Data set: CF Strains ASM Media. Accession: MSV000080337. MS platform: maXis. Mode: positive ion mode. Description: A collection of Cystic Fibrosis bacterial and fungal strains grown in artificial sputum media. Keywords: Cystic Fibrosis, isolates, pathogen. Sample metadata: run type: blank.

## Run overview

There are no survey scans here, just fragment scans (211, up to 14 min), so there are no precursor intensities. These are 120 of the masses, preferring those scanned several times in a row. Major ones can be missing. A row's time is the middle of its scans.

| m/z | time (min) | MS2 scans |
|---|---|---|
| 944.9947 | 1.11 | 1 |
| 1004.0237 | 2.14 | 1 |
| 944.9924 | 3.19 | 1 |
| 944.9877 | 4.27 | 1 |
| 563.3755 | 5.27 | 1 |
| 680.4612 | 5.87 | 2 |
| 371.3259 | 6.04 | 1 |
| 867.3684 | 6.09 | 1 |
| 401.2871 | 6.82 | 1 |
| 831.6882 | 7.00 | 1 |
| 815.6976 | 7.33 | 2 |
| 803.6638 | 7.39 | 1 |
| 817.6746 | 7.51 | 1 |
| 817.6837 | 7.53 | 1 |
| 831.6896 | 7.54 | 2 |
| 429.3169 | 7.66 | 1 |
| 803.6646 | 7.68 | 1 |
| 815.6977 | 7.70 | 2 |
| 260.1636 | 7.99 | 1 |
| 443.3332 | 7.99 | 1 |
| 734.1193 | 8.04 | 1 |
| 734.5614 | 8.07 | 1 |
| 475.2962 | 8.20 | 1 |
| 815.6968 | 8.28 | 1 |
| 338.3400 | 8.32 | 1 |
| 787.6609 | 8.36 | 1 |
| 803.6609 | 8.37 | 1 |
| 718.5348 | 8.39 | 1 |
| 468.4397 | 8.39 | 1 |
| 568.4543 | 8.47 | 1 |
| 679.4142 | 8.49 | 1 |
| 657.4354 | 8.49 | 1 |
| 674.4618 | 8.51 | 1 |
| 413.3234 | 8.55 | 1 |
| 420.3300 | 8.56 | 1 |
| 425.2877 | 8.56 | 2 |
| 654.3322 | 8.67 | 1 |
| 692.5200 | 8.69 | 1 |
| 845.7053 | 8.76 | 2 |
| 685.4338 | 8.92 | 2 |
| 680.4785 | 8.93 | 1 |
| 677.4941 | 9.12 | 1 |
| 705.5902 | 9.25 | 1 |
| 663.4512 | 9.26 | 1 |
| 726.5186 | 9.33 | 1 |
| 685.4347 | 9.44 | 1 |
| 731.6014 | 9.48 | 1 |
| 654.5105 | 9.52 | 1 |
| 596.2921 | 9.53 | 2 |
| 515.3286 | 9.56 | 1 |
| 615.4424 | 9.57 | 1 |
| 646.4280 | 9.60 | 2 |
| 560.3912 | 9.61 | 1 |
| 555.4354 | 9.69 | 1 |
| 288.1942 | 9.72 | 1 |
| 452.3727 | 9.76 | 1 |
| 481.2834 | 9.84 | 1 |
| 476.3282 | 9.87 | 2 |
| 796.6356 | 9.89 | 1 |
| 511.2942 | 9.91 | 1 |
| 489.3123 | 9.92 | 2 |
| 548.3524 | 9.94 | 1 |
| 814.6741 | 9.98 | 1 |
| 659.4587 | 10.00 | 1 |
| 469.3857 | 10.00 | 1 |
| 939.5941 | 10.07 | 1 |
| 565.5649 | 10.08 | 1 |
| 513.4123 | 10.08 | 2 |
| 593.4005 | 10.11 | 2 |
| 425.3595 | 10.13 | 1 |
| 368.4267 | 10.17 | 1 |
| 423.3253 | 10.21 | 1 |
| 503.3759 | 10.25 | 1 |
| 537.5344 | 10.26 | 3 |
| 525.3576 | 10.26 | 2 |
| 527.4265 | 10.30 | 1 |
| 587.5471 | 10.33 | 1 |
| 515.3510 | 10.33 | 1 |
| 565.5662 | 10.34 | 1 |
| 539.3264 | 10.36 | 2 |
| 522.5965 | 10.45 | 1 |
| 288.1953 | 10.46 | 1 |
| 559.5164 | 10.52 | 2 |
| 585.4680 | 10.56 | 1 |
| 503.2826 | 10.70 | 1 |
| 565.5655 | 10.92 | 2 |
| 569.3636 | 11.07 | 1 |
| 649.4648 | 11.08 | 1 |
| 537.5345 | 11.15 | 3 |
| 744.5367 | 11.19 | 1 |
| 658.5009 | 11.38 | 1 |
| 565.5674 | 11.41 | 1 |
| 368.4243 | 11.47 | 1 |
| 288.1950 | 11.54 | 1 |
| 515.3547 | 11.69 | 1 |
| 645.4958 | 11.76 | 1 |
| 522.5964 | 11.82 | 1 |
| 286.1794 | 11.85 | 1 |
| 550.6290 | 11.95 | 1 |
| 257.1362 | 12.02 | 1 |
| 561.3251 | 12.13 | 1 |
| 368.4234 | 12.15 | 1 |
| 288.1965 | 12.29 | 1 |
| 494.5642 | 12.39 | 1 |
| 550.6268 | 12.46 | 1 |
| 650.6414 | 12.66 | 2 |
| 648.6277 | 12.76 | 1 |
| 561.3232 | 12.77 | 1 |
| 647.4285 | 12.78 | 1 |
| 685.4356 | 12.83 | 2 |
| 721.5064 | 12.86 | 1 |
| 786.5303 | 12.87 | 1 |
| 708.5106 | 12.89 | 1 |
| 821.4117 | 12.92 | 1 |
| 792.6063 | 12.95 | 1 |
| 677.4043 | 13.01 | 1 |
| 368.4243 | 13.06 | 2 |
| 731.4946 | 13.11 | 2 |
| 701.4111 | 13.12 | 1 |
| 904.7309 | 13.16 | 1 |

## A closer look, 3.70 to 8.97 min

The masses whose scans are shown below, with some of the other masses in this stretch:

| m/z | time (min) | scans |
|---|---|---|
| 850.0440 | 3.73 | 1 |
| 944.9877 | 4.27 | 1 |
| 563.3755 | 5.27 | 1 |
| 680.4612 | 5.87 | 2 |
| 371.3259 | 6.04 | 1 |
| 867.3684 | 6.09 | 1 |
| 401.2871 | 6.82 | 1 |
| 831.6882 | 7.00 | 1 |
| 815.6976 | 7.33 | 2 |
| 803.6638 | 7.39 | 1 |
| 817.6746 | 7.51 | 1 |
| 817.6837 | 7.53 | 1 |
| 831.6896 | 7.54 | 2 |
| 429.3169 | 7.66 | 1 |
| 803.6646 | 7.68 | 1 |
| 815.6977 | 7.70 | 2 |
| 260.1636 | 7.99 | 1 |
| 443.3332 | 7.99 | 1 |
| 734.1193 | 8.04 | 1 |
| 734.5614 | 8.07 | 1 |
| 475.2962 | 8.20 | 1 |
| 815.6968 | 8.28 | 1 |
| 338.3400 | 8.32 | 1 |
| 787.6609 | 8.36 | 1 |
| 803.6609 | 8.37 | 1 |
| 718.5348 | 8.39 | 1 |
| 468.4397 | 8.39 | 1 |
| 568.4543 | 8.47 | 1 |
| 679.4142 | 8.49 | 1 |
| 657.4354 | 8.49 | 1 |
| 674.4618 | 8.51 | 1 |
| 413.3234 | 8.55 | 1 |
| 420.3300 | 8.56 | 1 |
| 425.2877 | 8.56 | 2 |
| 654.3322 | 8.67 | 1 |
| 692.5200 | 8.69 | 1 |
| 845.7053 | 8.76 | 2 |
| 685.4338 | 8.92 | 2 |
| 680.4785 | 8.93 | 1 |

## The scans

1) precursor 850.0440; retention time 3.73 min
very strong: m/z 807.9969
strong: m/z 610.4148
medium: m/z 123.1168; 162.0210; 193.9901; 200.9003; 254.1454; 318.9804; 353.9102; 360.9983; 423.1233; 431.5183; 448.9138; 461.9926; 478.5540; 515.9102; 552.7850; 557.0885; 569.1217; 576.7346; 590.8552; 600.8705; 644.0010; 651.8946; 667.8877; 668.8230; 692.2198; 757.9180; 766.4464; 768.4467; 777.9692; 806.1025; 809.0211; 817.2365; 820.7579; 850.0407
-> Neutral losses: C3H6 to 807.9969. Low-mass fragments fit 123.1168 C9H15+. Formula: undetermined. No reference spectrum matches.

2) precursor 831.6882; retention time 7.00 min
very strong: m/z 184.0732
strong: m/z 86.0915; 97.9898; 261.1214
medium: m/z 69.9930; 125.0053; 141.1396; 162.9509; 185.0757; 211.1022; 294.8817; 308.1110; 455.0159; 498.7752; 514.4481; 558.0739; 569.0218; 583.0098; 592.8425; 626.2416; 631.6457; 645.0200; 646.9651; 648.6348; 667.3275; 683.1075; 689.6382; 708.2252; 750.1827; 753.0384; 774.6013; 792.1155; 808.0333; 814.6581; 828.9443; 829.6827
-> Ion formula probably C47H96N2O7P+. A better scan would help confirm this.

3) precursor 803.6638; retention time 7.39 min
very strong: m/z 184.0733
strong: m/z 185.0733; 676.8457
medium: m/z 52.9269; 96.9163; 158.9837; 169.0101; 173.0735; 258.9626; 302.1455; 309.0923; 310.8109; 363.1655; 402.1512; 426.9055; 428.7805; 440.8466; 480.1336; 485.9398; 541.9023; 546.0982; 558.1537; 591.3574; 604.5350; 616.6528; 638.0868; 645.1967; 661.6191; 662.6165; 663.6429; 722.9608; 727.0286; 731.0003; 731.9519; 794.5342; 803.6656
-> A weak lead: SM 40:1;O3, C45H91N2O7P, [M+H]+.

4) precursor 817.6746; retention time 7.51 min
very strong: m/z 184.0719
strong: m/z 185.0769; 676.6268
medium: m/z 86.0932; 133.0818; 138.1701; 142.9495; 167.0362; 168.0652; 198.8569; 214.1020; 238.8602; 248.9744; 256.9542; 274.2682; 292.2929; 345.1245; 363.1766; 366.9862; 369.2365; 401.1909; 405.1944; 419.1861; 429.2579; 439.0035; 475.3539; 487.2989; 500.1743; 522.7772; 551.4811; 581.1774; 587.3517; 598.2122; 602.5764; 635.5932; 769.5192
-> Ion formula probably C46H94N2O7P+. A better scan would help confirm this.

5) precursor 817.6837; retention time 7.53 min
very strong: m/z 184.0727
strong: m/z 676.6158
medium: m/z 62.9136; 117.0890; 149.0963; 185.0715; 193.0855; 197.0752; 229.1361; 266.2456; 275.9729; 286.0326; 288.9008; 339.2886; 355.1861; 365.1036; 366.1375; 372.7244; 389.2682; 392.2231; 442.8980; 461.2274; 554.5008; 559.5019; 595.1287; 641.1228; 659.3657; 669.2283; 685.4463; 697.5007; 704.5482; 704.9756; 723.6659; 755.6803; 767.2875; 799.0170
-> A weak lead: PC O-38:2, C46H90NO7P, [M+NH4]+. A better scan would help confirm this.
Annotated peaks:
149.0963 = C10H13O+
184.0727 = C5H15NO4P+
193.0855 = C11H13O3+
266.2456 = C17H32NO+
339.2886 = C21H39O3+
389.2682 = C24H37O4+

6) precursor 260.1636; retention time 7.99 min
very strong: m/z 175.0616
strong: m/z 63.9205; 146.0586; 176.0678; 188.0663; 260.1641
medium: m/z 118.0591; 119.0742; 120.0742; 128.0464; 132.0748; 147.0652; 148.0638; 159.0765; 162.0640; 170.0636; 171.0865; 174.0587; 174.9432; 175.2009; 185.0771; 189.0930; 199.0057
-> Tentatively 2-heptyl-3-hydroxy-4(1H)-Quinolone, CCCCCCCc1nc2ccccc2c(O)c1O (C16H21NO2, [M+H]+).

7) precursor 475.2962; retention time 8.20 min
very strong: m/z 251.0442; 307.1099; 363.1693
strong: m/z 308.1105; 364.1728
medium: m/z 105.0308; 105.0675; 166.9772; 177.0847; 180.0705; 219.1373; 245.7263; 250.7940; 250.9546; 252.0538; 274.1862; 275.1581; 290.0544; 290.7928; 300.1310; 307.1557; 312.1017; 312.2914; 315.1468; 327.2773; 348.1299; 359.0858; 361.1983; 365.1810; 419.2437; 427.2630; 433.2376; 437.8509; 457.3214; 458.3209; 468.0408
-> Ion formula probably C28H44O4P+. Much of the strong signal is not assigned to this ion.

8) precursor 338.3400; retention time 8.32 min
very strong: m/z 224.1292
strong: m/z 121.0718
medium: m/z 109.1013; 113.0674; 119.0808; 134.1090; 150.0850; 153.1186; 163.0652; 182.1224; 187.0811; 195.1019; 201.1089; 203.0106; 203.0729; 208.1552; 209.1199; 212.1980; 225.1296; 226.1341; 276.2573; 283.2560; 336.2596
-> Low-mass fragments fit 119.0808 C4H11N2O2+, 109.1013 C8H13+. Formula: undetermined. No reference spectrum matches.

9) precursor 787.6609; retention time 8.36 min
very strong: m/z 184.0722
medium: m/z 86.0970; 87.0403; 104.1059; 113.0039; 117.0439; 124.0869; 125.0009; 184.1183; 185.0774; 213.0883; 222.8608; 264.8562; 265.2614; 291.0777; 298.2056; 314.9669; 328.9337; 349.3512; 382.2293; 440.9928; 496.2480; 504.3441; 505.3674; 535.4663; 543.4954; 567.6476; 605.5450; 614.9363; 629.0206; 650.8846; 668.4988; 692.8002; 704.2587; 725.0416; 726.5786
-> Low-mass fragments fit 104.1059 C5H14NO+, 86.0970 C5H12N+. Formula: undetermined. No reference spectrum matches.

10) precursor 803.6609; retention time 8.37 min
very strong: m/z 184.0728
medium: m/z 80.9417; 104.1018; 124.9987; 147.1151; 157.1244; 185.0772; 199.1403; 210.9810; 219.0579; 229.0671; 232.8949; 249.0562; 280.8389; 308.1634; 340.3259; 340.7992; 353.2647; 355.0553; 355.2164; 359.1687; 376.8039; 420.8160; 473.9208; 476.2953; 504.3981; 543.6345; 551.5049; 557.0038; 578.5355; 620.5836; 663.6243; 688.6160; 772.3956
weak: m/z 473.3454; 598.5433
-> A weak lead: SM 40:1;O3, C45H91N2O7P, [M+H]+.
Annotated peaks:
184.0728 = C5H15NO4P+

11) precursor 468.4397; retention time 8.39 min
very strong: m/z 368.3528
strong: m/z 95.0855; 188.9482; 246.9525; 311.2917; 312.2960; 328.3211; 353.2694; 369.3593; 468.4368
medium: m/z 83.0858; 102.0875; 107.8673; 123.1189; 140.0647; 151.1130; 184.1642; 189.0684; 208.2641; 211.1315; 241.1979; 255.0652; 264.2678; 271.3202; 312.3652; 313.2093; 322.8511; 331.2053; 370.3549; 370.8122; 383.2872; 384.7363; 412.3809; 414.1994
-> Ion formula probably C29H58NO3+.

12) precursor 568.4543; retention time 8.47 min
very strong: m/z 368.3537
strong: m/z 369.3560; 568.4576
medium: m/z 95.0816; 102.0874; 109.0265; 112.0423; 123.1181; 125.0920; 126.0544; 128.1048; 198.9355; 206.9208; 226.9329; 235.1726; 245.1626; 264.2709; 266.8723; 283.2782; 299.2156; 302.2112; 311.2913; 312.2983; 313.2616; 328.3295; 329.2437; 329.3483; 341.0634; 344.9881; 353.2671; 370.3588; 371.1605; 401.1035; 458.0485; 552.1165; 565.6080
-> Ion formula probably C33H62NO6+. A better scan would help confirm this.
Annotated peaks:
123.1181 = C9H15+
126.0544 = C6H8NO2+
264.2709 = C18H34N+
302.2112 = C19H28NO2+
353.2671 = C21H37O4+
368.3537 = C23H46NO2+
568.4576 = C33H62NO6+ (precursor)
Possible structures for C33H61NO6 [M+H]+ (probability):
CCCCCCCCCCCCCCCCCC(=O)OCCN1C(C)(C)CC(OC(=O)CCC(=O)O)CC1(C)C (in silico), p=0.14
other, p=0.86

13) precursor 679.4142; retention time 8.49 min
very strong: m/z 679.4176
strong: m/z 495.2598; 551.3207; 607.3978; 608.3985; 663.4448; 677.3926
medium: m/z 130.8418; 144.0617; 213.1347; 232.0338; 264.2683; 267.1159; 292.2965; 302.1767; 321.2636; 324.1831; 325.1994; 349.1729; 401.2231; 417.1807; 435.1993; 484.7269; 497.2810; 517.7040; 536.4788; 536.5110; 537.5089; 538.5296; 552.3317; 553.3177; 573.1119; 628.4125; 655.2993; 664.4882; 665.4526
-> Ion formula probably C39H60NaO8+. This ion alone may not settle the call. Much of the strong signal is not assigned to this ion.

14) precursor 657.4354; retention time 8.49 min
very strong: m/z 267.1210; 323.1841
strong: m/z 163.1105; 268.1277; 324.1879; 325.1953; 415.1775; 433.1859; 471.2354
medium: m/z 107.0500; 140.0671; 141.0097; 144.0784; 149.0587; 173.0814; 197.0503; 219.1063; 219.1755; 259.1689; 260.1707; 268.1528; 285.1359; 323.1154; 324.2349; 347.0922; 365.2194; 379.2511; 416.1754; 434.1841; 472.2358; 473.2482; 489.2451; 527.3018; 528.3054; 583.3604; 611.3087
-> Tentatively CC(C)(C)c1cc(CCC(=O)OCC(CO)(CO)COC(=O)CCc2cc(C(C)(C)C)c(O)c(C(C)(C)C)c2)cc(C(C)(C)C)c1O (C39H60O8, [M+H]+). Class: Benzene and substituted derivatives.
Annotated peaks:
107.0500 = C7H7O+
149.0587 = C9H9O2+
163.1105 = C11H15O+
173.0814 = C8H13O4+
219.1755 = C15H23O+
259.1689 = C17H23O2+
267.1210 = C14H19O5+
323.1841 = C18H27O5+
325.1953 = C25H25+
365.2194 = C17H33O8+
379.2511 = C22H35O5+
415.1775 = C23H27O7+
433.1859 = C23H29O8+
471.2354 = C27H35O7+
489.2451 = C27H37O8+
527.3018 = C31H43O7+
583.3604 = C35H51O7+ (C4H10O lost)
Possible structures for C39H60O8 [M+H]+ (probability):
CC(C)(C)c1cc(CCC(=O)OCC(CO)(CO)COC(=O)CCc2cc(C(C)(C)C)c(O)c(C(C)(C)C)c2)cc(C(C)(C)C)c1O, p=0.62
CC(C)(C)c1cc(CCC(=O)OCC(C)(COC(=O)CCc2cc(C(C)(C)C)c(O)c(C(C)(C)C)c2)C(O)O)cc(C(C)(C)C)c1O, p=0.07
other, p=0.31

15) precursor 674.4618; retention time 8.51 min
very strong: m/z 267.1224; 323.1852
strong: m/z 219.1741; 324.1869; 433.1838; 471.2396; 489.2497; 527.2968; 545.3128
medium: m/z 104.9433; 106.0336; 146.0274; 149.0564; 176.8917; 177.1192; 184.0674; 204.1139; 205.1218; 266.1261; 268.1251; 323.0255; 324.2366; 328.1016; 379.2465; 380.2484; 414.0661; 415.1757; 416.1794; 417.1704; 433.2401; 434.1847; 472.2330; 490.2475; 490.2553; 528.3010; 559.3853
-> Appears at about the same time as scan 14, and together they fit one molecule, C39H60O8, as [M+H]+ there and [M+NH4]+ here. Likely CC(C)(C)c1cc(CCC(=O)OCC(CO)(CO)COC(=O)CCc2cc(C(C)(C)C)c(O)c(C(C)(C)C)c2)cc(C(C)(C)C)c1O (C39H60O8, [M+NH4]+).
Annotated peaks:
205.1218 = C13H17O2+
219.1741 = C15H23O+
267.1224 = C14H19O5+
323.1852 = C18H27O5+
324.2366 = C15H34NO6+
328.1016 = C14H18NO8+
379.2465 = C22H35O5+
433.1838 = C23H29O8+
489.2497 = C27H37O8+
490.2475 = C26H36NO8+
545.3128 = C31H45O8+
Possible structures for C39H60O8 [M+NH4]+ (probability):
CC(C)(C)c1cc(CCC(=O)OCC(CO)(CO)COC(=O)CCc2cc(C(C)(C)C)c(O)c(C(C)(C)C)c2)cc(C(C)(C)C)c1O, p=0.75
other, p=0.25

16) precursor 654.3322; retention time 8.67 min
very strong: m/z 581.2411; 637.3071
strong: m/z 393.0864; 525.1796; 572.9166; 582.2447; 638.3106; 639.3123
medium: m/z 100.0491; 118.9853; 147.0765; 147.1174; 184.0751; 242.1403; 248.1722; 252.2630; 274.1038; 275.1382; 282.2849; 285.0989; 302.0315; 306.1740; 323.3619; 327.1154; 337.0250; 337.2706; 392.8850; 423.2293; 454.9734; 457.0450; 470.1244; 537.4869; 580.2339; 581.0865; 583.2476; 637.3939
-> Ion formula probably C33H54NO8P2+. The call may need more than this one scan.
Annotated peaks:
147.1174 = C11H15+
184.0751 = C12H10NO+
242.1403 = C12H20NO4+
393.0864 = C15H23O8P2+
525.1796 = C25H35O8P2+
581.2411 = C29H43O8P2+ (C4H11N lost)
637.3071 = C33H51O8P2+ (NH3 lost)
Possible structures for C33H50O8P2 [M+NH4]+ (probability):
CC(C)(C)c1ccc(OP2(=O)OCC3(CO2)COP(=O)(Oc2ccc(C(C)(C)C)cc2C(C)(C)C)OC3)c(C(C)(C)C)c1, p=0.34
other, p=0.66

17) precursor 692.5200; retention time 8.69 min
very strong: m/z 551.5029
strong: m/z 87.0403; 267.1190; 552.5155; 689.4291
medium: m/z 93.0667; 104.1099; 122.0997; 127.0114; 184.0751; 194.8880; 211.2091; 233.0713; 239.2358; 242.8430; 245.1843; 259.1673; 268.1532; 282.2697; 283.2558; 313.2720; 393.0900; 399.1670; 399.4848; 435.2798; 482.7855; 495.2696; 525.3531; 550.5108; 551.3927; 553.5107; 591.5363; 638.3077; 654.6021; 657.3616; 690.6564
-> Ion formula probably C37H75NO8P+. Class: Glycerophospholipids.
Annotated peaks:
184.0751 = C12H10NO+
239.2358 = C16H31O+
259.1673 = C17H23O2+
268.1532 = C14H22NO4+
313.2720 = C19H37O3+
525.3531 = C26H54O8P+
551.5029 = C35H67O4+

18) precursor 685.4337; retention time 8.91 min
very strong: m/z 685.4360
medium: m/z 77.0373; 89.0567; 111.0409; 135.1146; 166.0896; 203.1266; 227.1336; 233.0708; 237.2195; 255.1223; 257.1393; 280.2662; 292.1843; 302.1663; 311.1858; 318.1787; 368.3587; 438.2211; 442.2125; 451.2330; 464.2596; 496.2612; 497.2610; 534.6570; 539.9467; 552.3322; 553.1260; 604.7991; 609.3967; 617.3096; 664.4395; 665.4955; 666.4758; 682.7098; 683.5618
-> The ion is C42H63NaO4P+. This ion alone may not settle the call.

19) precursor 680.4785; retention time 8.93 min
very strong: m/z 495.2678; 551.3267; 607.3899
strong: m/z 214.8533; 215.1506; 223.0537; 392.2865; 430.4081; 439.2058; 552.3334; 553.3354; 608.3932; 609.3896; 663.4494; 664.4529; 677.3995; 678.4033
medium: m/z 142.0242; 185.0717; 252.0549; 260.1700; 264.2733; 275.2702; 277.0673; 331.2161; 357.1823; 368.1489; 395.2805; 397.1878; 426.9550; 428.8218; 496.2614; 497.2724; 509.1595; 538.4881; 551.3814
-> Ion formula probably C42H67NO4P+.
Annotated peaks:
430.4081 = C29H52NO+
439.2058 = C26H32O4P+
495.2678 = C30H40O4P+
496.2614 = C29H39NO4P+
551.3267 = C34H48O4P+
607.3899 = C38H56O4P+ (C4H11N lost)
663.4494 = C42H64O4P+ (NH3 lost)
664.4529 = C41H63NO4P+ (CH4 lost)

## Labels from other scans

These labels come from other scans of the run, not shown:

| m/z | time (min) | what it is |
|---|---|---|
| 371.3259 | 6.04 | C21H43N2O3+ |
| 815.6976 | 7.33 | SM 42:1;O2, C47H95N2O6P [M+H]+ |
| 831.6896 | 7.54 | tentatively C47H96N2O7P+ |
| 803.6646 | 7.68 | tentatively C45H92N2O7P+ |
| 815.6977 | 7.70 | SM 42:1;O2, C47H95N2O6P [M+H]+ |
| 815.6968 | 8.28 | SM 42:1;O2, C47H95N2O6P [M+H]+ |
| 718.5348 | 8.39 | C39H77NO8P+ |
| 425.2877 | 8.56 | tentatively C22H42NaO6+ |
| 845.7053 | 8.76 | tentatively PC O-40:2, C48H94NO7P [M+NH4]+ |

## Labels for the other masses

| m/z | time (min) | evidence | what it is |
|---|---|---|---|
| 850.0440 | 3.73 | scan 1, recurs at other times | unknown (perhaps background, or a peak's tail) |
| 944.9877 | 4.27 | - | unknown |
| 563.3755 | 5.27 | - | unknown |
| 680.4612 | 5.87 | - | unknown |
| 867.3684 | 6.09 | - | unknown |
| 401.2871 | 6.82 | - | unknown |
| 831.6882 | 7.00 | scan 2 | tentatively C47H96N2O7P+ |
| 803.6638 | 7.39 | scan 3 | tentatively SM 40:1;O3, C45H91N2O7P [M+H]+ |
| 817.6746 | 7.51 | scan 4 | tentatively C46H94N2O7P+ |
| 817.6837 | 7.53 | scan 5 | tentatively PC O-38:2, C46H90NO7P [M+NH4]+ |
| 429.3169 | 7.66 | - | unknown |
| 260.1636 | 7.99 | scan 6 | tentatively 2-heptyl-3-hydroxy-4(1H)-Quinolone, C16H21NO2 [M+H]+ |
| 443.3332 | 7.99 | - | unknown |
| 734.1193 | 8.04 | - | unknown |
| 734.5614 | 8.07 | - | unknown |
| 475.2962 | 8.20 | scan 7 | tentatively C28H44O4P+ (the spectrum may be mixed) |
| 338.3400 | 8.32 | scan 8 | unknown |
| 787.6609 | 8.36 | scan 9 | unknown |
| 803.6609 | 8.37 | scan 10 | tentatively SM 40:1;O3, C45H91N2O7P [M+H]+ |
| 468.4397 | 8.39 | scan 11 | tentatively C29H58NO3+ |
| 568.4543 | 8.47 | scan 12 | tentatively C33H62NO6+ |
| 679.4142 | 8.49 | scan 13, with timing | probably [M+Na]+ of the molecule that gives 674.4618 (C39H60O8), usually a lab contaminant |
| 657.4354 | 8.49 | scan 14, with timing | probably [M+H]+ of the molecule that gives 674.4618 (C39H60O8), usually a lab contaminant |
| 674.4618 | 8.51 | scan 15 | likely CC(C)(C)c1cc(CCC(=O)OCC(CO)(CO)COC(=O)CCc2cc(C(C)(C)C)c(O)c(C(C)(C)C)c2)cc(C(C)(C)C)c1O, C39H60O8 [M+NH4]+, usually a lab contaminant |
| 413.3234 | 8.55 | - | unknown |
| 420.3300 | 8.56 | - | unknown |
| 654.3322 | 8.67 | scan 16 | tentatively C33H54NO8P2+ |
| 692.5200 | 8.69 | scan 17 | tentatively C37H75NO8P+ |
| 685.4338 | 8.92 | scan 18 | probably C42H63NaO4P+ |
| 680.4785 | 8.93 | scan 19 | tentatively C42H67NO4P+ |

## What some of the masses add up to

- At 8.51 min, 3 masses probably come from one molecule, likely CC(C)(C)c1cc(CCC(=O)OCC(CO)(CO)COC(=O)CCc2cc(C(C)(C)C)c(O)c(C(C)(C)C)c2)cc(C(C)(C)C)c1O (C39H60O8), usually a lab contaminant: 674.4618 [M+NH4]+, 657.4354 [M+H]+ and 679.4142 [M+Na]+.